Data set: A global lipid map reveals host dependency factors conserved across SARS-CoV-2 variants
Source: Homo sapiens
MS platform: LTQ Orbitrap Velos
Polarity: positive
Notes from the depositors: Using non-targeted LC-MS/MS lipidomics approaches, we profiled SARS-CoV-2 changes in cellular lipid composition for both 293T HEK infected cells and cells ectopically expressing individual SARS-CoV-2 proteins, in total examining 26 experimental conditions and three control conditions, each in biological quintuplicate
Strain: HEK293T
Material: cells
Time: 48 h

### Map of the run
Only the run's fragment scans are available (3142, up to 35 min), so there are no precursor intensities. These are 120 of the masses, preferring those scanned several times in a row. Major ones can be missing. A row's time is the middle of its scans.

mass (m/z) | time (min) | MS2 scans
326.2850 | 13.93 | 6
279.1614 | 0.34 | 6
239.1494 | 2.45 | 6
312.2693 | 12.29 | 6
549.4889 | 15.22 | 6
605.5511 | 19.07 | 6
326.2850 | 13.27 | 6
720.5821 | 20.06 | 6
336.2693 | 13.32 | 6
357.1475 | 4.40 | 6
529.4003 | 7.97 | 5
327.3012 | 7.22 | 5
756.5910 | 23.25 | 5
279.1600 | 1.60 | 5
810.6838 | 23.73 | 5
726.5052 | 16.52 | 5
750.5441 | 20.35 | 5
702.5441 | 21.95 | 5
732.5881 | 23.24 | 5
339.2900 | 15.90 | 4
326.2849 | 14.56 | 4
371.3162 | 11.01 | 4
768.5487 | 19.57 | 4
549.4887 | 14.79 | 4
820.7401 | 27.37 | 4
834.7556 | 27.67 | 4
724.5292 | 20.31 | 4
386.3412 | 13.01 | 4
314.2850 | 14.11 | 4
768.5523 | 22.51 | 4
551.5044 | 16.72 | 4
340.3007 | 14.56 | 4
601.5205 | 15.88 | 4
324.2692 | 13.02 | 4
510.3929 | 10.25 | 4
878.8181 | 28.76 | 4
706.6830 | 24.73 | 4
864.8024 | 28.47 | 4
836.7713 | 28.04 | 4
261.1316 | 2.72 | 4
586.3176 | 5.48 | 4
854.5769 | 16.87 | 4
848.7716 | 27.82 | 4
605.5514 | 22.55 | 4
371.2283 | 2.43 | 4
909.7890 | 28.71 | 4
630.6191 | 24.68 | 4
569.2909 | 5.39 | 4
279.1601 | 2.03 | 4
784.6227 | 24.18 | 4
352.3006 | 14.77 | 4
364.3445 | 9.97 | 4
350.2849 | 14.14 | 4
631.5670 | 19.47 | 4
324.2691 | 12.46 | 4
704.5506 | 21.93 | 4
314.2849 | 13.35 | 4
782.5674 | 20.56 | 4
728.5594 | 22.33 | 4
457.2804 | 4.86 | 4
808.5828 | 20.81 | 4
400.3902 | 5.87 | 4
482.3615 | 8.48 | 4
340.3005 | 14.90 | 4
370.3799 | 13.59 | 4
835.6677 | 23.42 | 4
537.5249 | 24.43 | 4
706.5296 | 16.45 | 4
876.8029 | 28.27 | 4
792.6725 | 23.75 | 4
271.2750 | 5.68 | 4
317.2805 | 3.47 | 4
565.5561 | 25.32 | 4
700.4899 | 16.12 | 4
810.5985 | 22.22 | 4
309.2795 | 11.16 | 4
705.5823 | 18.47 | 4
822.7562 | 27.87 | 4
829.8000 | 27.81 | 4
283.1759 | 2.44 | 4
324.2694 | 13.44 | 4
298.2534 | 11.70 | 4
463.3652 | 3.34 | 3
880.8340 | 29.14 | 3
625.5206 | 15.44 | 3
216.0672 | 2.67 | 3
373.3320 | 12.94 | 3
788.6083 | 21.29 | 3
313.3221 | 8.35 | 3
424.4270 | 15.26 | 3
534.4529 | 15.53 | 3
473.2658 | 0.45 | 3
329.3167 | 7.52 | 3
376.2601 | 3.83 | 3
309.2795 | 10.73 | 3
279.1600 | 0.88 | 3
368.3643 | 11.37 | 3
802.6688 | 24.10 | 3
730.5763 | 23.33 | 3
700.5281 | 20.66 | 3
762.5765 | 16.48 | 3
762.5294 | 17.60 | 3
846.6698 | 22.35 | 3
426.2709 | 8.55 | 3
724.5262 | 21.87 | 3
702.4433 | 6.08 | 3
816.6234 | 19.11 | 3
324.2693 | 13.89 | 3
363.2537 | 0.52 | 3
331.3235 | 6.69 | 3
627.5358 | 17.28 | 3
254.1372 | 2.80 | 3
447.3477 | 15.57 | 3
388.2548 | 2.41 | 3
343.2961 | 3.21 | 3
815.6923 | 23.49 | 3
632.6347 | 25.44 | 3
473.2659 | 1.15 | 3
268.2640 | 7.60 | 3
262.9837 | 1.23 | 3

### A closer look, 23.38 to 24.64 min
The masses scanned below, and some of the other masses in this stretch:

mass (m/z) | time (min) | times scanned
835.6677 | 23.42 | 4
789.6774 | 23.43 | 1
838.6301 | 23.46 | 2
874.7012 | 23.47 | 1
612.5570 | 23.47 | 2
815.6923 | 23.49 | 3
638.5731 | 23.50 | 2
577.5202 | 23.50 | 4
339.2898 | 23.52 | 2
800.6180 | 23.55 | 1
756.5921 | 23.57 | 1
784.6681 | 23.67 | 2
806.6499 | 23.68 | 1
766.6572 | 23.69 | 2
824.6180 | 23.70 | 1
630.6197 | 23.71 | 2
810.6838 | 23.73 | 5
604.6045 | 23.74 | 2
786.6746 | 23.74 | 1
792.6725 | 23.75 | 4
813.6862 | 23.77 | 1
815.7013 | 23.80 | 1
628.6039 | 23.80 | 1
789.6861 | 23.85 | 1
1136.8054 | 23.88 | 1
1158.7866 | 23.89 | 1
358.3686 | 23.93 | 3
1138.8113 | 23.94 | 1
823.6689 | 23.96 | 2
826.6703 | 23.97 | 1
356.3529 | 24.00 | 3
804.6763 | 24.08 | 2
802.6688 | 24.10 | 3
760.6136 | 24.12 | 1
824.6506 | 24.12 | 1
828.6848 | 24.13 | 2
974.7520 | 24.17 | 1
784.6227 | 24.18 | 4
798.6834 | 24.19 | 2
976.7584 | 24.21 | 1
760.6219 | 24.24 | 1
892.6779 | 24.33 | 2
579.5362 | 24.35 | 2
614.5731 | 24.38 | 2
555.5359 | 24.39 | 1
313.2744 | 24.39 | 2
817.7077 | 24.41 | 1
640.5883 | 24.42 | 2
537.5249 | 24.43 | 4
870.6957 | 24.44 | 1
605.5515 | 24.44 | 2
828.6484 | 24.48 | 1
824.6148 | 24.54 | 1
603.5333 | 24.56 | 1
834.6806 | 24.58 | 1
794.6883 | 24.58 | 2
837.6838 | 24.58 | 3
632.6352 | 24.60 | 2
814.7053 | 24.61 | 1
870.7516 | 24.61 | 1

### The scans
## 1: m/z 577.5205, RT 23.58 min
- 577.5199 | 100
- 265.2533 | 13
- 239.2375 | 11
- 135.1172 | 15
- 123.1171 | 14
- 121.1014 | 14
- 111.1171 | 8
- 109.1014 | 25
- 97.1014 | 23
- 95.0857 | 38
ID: The ion is C37H69O4+.
Peaks: 95.0857 = C7H11+ | 97.1014 = C7H13+ | 109.1014 = C8H13+ | 111.1171 = C8H15+ | 121.1014 = C9H13+ | 123.1171 = C9H15+ | 135.1172 = C10H15+ | 239.2375 = C16H31O+ | 265.2533 = C18H33O+ | 577.5199 = precursor

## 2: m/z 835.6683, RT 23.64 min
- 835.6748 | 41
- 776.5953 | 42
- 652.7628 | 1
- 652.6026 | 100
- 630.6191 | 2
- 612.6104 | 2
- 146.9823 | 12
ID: Lipid SM 42:2;O2 (C47H93N2O6P, [M+Na]+); chains and positions are not fixed.
Peaks: 146.9823 = C2H5NaO4P+ | 776.5953 = C44H84NNaO6P+ loss of C3H9N | 835.6748 = precursor

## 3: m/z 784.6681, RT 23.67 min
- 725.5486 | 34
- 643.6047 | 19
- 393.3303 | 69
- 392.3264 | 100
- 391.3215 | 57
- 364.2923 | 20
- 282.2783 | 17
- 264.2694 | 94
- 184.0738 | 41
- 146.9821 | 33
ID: Fragments are those of a hexosylceramide. Mass fits HexCer 18:1;O2/22:0, C46H89NO8, as [M+H]+.
Peaks: 264.2694 = C18H34N+ | 391.3215 = C25H43O3+ | 643.6047 = C43H79O3+

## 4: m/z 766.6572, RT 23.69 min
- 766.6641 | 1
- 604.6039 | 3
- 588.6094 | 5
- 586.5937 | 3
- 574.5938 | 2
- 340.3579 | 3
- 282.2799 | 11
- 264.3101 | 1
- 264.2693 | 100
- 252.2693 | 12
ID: The ion is C46H88NO7+.
Peaks: 252.2693 = C17H34N+ | 264.2693 = C18H34N+ | 282.2799 = C18H36NO+ | 588.6094 = C40H78NO+ loss of C6H10O6 | 766.6641 = precursor

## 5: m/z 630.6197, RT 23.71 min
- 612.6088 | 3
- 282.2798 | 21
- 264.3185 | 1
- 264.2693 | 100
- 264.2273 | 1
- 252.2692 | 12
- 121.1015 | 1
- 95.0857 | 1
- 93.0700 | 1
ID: The fragments point to ceramide: Cer 18:1;O2/24:1, C42H81NO3, [M+H-H2O]+.
Peaks: 252.2692 = C17H34N+ | 264.2693 = C18H34N+ | 282.2798 = C18H36NO+

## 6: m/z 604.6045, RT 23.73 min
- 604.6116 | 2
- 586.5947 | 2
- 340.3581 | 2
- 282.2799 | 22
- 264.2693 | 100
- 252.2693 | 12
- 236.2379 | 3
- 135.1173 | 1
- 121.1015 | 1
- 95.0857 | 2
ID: The ion is C40H78NO2+. Class: Sphingolipids.
Peaks: 252.2693 = C17H34N+ | 264.2693 = C18H34N+ | 282.2799 = C18H36NO+

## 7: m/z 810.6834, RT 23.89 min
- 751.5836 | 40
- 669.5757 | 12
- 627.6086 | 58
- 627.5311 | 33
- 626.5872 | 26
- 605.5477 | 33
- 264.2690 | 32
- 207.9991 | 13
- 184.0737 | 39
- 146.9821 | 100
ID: Level 3: HexCer 18:1;O2/24:1 | C48H91NO8 | [M+H]+. Double-bond positions are not determined.
Peaks: 264.2690 = C18H34N+ | 627.6086 = C43H79O2+ loss of C5H13NO6

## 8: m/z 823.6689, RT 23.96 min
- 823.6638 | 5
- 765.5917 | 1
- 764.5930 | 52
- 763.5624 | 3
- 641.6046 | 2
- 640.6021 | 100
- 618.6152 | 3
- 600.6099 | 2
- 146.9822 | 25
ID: Ion C46H93N2NaO6P+, likely [M+Na]+ of C46H93N2O6P; structure open.
Peaks: 146.9822 = C2H5NaO4P+ | 764.5930 = C43H84NNaO6P+ loss of C3H9N | 823.6638 = precursor

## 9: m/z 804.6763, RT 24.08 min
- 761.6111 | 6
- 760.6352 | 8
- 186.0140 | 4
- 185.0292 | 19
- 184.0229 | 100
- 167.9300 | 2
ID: Best ion formula, uncertain: C46H93NO7P+. What was isolated is the M+2 isotope of that ion.

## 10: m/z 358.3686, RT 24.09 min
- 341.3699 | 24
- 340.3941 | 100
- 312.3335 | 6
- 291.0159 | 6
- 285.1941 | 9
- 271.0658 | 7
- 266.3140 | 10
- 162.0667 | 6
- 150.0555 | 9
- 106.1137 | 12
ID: Best ion formula, uncertain: C22H48NO2+.

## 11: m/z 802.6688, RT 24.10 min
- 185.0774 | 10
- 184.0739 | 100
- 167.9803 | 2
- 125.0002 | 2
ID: Ion C46H93NO7P+, likely [M+H]+ of C46H92NO7P; structure open.
Peaks: 184.0739 = C5H15NO4P+

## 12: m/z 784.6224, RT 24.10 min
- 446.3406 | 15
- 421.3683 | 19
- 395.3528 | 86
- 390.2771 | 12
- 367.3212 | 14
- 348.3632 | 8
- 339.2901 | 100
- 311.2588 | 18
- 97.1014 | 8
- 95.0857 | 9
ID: Lipid PE O-40:3 (C45H86NO7P, [M+H]+); chains and positions are not fixed.
Peaks: 95.0857 = C7H11+ | 97.1014 = C7H13+ | 311.2588 = C19H35O3+ | 339.2901 = C21H39O3+ | 348.3632 = C24H46N+ | 367.3212 = C23H43O3+ | 390.2771 = C20H41NO4P+ | 395.3528 = C25H47O3+ | 421.3683 = C27H49O3+ | 446.3406 = C24H49NO4P+

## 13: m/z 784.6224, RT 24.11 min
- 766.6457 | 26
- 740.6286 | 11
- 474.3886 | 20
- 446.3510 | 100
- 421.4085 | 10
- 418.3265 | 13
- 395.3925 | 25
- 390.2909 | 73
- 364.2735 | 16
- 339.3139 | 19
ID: Best ion formula, uncertain: C45H87NO7P+.

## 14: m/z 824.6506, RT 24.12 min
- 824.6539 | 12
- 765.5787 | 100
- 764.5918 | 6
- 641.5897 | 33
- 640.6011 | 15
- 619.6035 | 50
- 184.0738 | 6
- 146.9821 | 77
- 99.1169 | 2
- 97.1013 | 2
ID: Appears at about the same time as scan 11, and together they fit one molecule, C46H92NO7P, as [M+H]+ there and [M+Na]+ here. The ion is then C46H92NNaO7P+.
Peaks: 146.9821 = C2H5NaO4P+ | 640.6011 = C41H79NNaO2+ loss of C5H13O5P | 641.5897 = C43H77O3+ | 764.5918 = C43H84NNaO6P+ loss of C3H8O | 765.5787 = C43H83NaO7P+ loss of C3H9N | 824.6539 = precursor

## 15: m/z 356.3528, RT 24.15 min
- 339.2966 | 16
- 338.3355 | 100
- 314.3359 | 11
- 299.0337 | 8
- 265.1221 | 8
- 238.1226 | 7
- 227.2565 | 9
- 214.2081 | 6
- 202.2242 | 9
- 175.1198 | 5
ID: Best ion formula, uncertain: C22H46NO2+. Some main peaks are unassigned, so the spectrum may be mixed.

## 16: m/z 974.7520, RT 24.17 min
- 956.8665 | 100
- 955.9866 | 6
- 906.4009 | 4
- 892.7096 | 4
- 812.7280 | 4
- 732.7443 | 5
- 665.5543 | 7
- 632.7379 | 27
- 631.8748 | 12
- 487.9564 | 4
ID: Best ion formula, uncertain: C54H104NO13+. A better scan would help confirm this. Some main peaks are unassigned, so the spectrum may be mixed.

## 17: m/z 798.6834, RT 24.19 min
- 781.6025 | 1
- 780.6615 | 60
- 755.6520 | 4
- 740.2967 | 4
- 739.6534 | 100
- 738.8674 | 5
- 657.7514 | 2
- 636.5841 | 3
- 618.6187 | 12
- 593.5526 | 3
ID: Best ion formula, uncertain: C47H92NO8+.

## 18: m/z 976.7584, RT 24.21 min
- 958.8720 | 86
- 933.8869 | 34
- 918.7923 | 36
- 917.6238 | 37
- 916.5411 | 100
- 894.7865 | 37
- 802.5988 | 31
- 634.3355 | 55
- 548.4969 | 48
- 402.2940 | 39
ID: Best ion formula, uncertain: C54H104NO13+. What was isolated is the M+2 isotope of that ion.

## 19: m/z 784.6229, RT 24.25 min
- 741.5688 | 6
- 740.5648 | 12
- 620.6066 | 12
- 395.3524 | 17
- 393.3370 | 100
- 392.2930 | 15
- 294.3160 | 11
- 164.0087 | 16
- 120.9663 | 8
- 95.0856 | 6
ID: Ion C45H87NO7P+, likely [M+H]+ of C45H86NO7P; structure open.
Peaks: 95.0856 = C7H11+ | 294.3160 = C20H40N+ | 392.2930 = C20H43NO4P+ | 393.3370 = C25H45O3+ | 395.3524 = C25H47O3+

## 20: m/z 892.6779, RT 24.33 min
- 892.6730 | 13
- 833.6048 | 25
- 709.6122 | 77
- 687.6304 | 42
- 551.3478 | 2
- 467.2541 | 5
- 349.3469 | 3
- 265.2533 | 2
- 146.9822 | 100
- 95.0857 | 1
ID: Ion C50H96NNaO8P+, likely [M+Na]+ of C50H96NO8P; structure open.
Peaks: 146.9822 = C2H5NaO4P+ | 467.2541 = C23H41NaO6P+ | 687.6304 = C45H83O4+ | 833.6048 = C47H87NaO8P+ loss of C3H9N | 892.6730 = precursor

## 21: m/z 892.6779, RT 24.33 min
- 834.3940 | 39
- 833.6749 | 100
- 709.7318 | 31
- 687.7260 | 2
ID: The ion is C50H96NNaO8P+. A better scan would help confirm this.

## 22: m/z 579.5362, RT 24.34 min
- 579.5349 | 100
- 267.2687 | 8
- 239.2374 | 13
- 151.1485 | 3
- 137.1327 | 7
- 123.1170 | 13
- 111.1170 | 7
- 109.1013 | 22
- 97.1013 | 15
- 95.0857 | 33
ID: The ion is C37H71O4+.
Peaks: 95.0857 = C7H11+ | 97.1013 = C7H13+ | 109.1013 = C8H13+ | 111.1170 = C8H15+ | 123.1170 = C9H15+ | 137.1327 = C10H17+ | 151.1485 = C11H19+ | 239.2374 = C16H31O+ | 267.2687 = C18H35O+ | 579.5349 = precursor

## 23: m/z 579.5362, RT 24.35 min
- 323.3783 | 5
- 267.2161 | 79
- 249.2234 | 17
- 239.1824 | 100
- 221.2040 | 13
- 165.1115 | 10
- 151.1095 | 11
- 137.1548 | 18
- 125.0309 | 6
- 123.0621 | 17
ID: The ion is C37H71O4+. A better scan would help confirm this. Some main peaks are unassigned, so the spectrum may be mixed.

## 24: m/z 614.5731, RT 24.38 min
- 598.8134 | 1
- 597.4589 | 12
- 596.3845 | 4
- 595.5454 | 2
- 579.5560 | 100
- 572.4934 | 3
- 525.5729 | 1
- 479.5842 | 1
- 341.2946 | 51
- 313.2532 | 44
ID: Best ion formula, uncertain: C37H76NO5+.

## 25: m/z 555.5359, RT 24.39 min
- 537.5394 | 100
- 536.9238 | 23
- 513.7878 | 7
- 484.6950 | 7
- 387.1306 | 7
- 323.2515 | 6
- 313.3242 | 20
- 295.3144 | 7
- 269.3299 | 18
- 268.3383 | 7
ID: Best ion formula, uncertain: C35H71O4+. This ion alone may not settle the call. Some main peaks are unassigned, so the spectrum may be mixed.

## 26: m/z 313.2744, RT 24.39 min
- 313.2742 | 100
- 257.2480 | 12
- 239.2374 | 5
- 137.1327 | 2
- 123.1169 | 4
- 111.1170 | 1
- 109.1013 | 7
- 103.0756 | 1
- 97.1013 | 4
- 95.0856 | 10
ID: The ion is C19H37O3+. Possibly formed in the source.
Peaks: 95.0856 = C7H11+ | 97.1013 = C7H13+ | 103.0756 = C5H11O2+ | 109.1013 = C8H13+ | 111.1170 = C8H15+ | 123.1169 = C9H15+ loss of C10H22O3 | 137.1327 = C10H17+ loss of C9H20O3 | 239.2374 = C16H31O+ loss of C3H6O2 | 257.2480 = C16H33O2+ loss of C3H4O | 313.2742 = precursor

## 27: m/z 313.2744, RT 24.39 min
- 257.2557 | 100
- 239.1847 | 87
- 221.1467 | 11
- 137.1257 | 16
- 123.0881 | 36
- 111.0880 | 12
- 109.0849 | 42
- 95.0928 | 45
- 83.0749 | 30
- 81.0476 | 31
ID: Best ion formula, uncertain: C19H37O3+. A better scan would help confirm this. Some main peaks are unassigned, so the spectrum may be mixed.

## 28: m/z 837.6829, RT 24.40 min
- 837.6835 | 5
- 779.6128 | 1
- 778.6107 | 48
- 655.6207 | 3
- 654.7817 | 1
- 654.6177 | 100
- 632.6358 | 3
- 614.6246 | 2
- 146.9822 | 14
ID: Likely the lipid SM 42:1;O2 (C47H95N2O6P, [M+Na]+).
Peaks: 146.9822 = C2H5NaO4P+ | 778.6107 = C44H86NNaO6P+ loss of C3H9N | 837.6835 = precursor

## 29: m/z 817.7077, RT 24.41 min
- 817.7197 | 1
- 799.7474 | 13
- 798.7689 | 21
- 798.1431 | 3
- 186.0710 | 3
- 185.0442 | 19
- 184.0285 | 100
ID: Best ion formula, uncertain: C47H96N2O6P+. What was isolated is the M+2 isotope of that ion.

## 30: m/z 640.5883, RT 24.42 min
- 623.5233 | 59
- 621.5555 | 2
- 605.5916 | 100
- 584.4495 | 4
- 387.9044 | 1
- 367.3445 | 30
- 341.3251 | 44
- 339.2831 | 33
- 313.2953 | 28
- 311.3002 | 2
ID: Best ion formula, uncertain: C39H78NO5+. Some main peaks are unassigned, so the spectrum may be mixed.

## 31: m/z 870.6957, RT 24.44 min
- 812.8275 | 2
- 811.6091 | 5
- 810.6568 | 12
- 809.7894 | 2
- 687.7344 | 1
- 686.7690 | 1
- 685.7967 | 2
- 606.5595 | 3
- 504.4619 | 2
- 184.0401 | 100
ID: A weak lead: PC 42:2, C50H96NO8P, [M+H]+.
Peaks: 184.0401 = C11H6NO2+

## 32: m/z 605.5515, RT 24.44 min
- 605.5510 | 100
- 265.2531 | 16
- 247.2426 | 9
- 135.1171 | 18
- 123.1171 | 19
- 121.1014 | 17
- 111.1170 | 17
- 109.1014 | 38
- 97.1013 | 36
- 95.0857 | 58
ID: The ion is C39H73O4+. Class: Glycerolipids.
Peaks: 95.0857 = C7H11+ | 97.1013 = C7H13+ | 109.1014 = C8H13+ | 111.1170 = C8H15+ | 121.1014 = C9H13+ | 123.1171 = C9H15+ | 135.1171 = C10H15+ | 247.2426 = C18H31+ | 265.2531 = C18H33O+ | 605.5510 = precursor

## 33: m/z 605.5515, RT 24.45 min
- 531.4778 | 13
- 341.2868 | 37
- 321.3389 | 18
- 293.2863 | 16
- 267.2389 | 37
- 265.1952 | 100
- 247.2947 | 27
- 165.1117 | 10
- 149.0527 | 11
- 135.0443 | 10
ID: Best ion formula, uncertain: C39H73O4+.

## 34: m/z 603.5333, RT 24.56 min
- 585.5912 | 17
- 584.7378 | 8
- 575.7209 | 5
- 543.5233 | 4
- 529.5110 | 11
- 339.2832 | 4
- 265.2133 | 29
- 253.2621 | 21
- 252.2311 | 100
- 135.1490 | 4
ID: Best ion formula, uncertain: C37H72NaO4+. This ion alone may not settle the call.

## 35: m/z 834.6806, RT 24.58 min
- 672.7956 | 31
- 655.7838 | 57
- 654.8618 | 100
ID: The ion is C48H93NNaO8+. This ion alone may not settle the call.

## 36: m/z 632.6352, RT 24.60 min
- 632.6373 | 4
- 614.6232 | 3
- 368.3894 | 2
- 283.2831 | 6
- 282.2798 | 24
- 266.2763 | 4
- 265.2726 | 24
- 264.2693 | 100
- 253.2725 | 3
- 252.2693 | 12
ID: Level 3: Cer 18:1;O2/24:0 | C42H83NO3 | [M+H-H2O]+.
Peaks: 252.2693 = C17H34N+ | 264.2693 = C18H34N+ | 282.2798 = C18H36NO+ | 632.6373 = precursor

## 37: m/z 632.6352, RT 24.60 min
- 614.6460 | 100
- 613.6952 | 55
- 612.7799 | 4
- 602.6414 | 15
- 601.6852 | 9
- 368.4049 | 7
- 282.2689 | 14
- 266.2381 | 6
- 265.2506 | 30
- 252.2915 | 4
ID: The ion is C42H82NO2+. A better scan would help confirm this. Some main peaks are unassigned, so the spectrum may be mixed.

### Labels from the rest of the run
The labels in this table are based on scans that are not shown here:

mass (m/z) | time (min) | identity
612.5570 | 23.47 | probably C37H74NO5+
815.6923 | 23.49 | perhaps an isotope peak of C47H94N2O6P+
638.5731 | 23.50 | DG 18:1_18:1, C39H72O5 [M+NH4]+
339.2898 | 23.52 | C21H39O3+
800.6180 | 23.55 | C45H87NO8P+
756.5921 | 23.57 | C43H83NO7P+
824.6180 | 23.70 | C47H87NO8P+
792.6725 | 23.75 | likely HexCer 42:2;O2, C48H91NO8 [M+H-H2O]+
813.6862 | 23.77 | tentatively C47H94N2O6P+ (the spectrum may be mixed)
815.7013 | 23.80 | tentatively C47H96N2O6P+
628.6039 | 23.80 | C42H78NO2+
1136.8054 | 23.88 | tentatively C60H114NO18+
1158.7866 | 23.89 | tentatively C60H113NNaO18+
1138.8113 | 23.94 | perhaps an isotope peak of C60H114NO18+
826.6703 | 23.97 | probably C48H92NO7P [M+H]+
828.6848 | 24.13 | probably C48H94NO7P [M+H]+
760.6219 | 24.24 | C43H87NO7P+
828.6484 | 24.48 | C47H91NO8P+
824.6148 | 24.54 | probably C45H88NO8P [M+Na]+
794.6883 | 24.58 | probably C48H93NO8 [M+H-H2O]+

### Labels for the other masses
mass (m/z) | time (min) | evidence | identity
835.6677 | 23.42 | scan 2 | SM 42:2;O2, C47H93N2O6P [M+Na]+
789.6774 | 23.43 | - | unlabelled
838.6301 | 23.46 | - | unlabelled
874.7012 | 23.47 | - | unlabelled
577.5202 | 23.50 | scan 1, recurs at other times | C37H69O4+ (perhaps background, or a peak's tail)
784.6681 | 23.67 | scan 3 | HexCer 18:1;O2/22:0, C46H89NO8 [M+H]+
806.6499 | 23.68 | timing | probably [M+Na]+ of the molecule that gives 784.6681 (HexCer 18:1;O2/22:0)
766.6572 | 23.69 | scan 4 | C46H88NO7+
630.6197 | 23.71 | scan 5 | Cer 18:1;O2/24:1, C42H81NO3 [M+H-H2O]+
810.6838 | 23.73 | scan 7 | HexCer 18:1;O2/24:1, C48H91NO8 [M+H]+
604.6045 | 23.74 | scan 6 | C40H78NO2+
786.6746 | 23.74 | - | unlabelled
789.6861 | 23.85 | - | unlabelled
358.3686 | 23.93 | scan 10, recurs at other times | tentatively C22H48NO2+ (perhaps background, or a peak's tail)
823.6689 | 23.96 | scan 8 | probably C46H93N2O6P [M+Na]+
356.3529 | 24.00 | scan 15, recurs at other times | tentatively C22H46NO2+ (the spectrum may be mixed) (perhaps background, or a peak's tail)
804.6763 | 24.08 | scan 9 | perhaps an isotope peak of C46H93NO7P+
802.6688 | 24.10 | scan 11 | probably C46H92NO7P [M+H]+
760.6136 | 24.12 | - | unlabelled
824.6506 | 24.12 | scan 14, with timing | probably [M+Na]+ of the molecule that gives 802.6688 (C46H92NO7P)
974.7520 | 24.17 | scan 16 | tentatively C54H104NO13+ (the spectrum may be mixed)
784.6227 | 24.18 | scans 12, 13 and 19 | PE O-40:3, C45H86NO7P [M+H]+
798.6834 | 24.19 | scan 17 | tentatively C47H92NO8+
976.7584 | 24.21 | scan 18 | perhaps an isotope peak of C54H104NO13+
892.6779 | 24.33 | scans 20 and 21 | probably C50H96NO8P [M+Na]+
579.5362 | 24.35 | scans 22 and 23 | C37H71O4+
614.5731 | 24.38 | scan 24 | tentatively C37H76NO5+
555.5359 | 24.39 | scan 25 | tentatively C35H71O4+ (the spectrum may be mixed)
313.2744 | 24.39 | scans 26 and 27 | C19H37O3+
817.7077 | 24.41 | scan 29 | perhaps an isotope peak of C47H96N2O6P+
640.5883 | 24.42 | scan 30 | tentatively C39H78NO5+ (the spectrum may be mixed)
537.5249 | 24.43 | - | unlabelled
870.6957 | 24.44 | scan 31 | tentatively PC 42:2, C50H96NO8P [M+H]+
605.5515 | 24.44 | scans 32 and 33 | C39H73O4+
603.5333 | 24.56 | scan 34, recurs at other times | tentatively C37H72NaO4+ (perhaps background, or a peak's tail)
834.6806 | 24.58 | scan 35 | probably C48H93NNaO8+
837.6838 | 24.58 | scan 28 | likely SM 42:1;O2, C47H95N2O6P [M+Na]+
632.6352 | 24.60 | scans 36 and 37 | Cer 18:1;O2/24:0, C42H83NO3 [M+H-H2O]+
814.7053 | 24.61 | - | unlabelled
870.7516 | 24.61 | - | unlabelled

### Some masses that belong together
- At 23.67 min, 2 masses probably come from one molecule, HexCer 18:1;O2/22:0 (C46H89NO8): 784.6681 [M+H]+ and 806.6499 [M+Na]+.
- At 24.10 min, 2 masses probably come from one molecule, C46H92NO7P: 802.6688 [M+H]+ and 824.6506 [M+Na]+.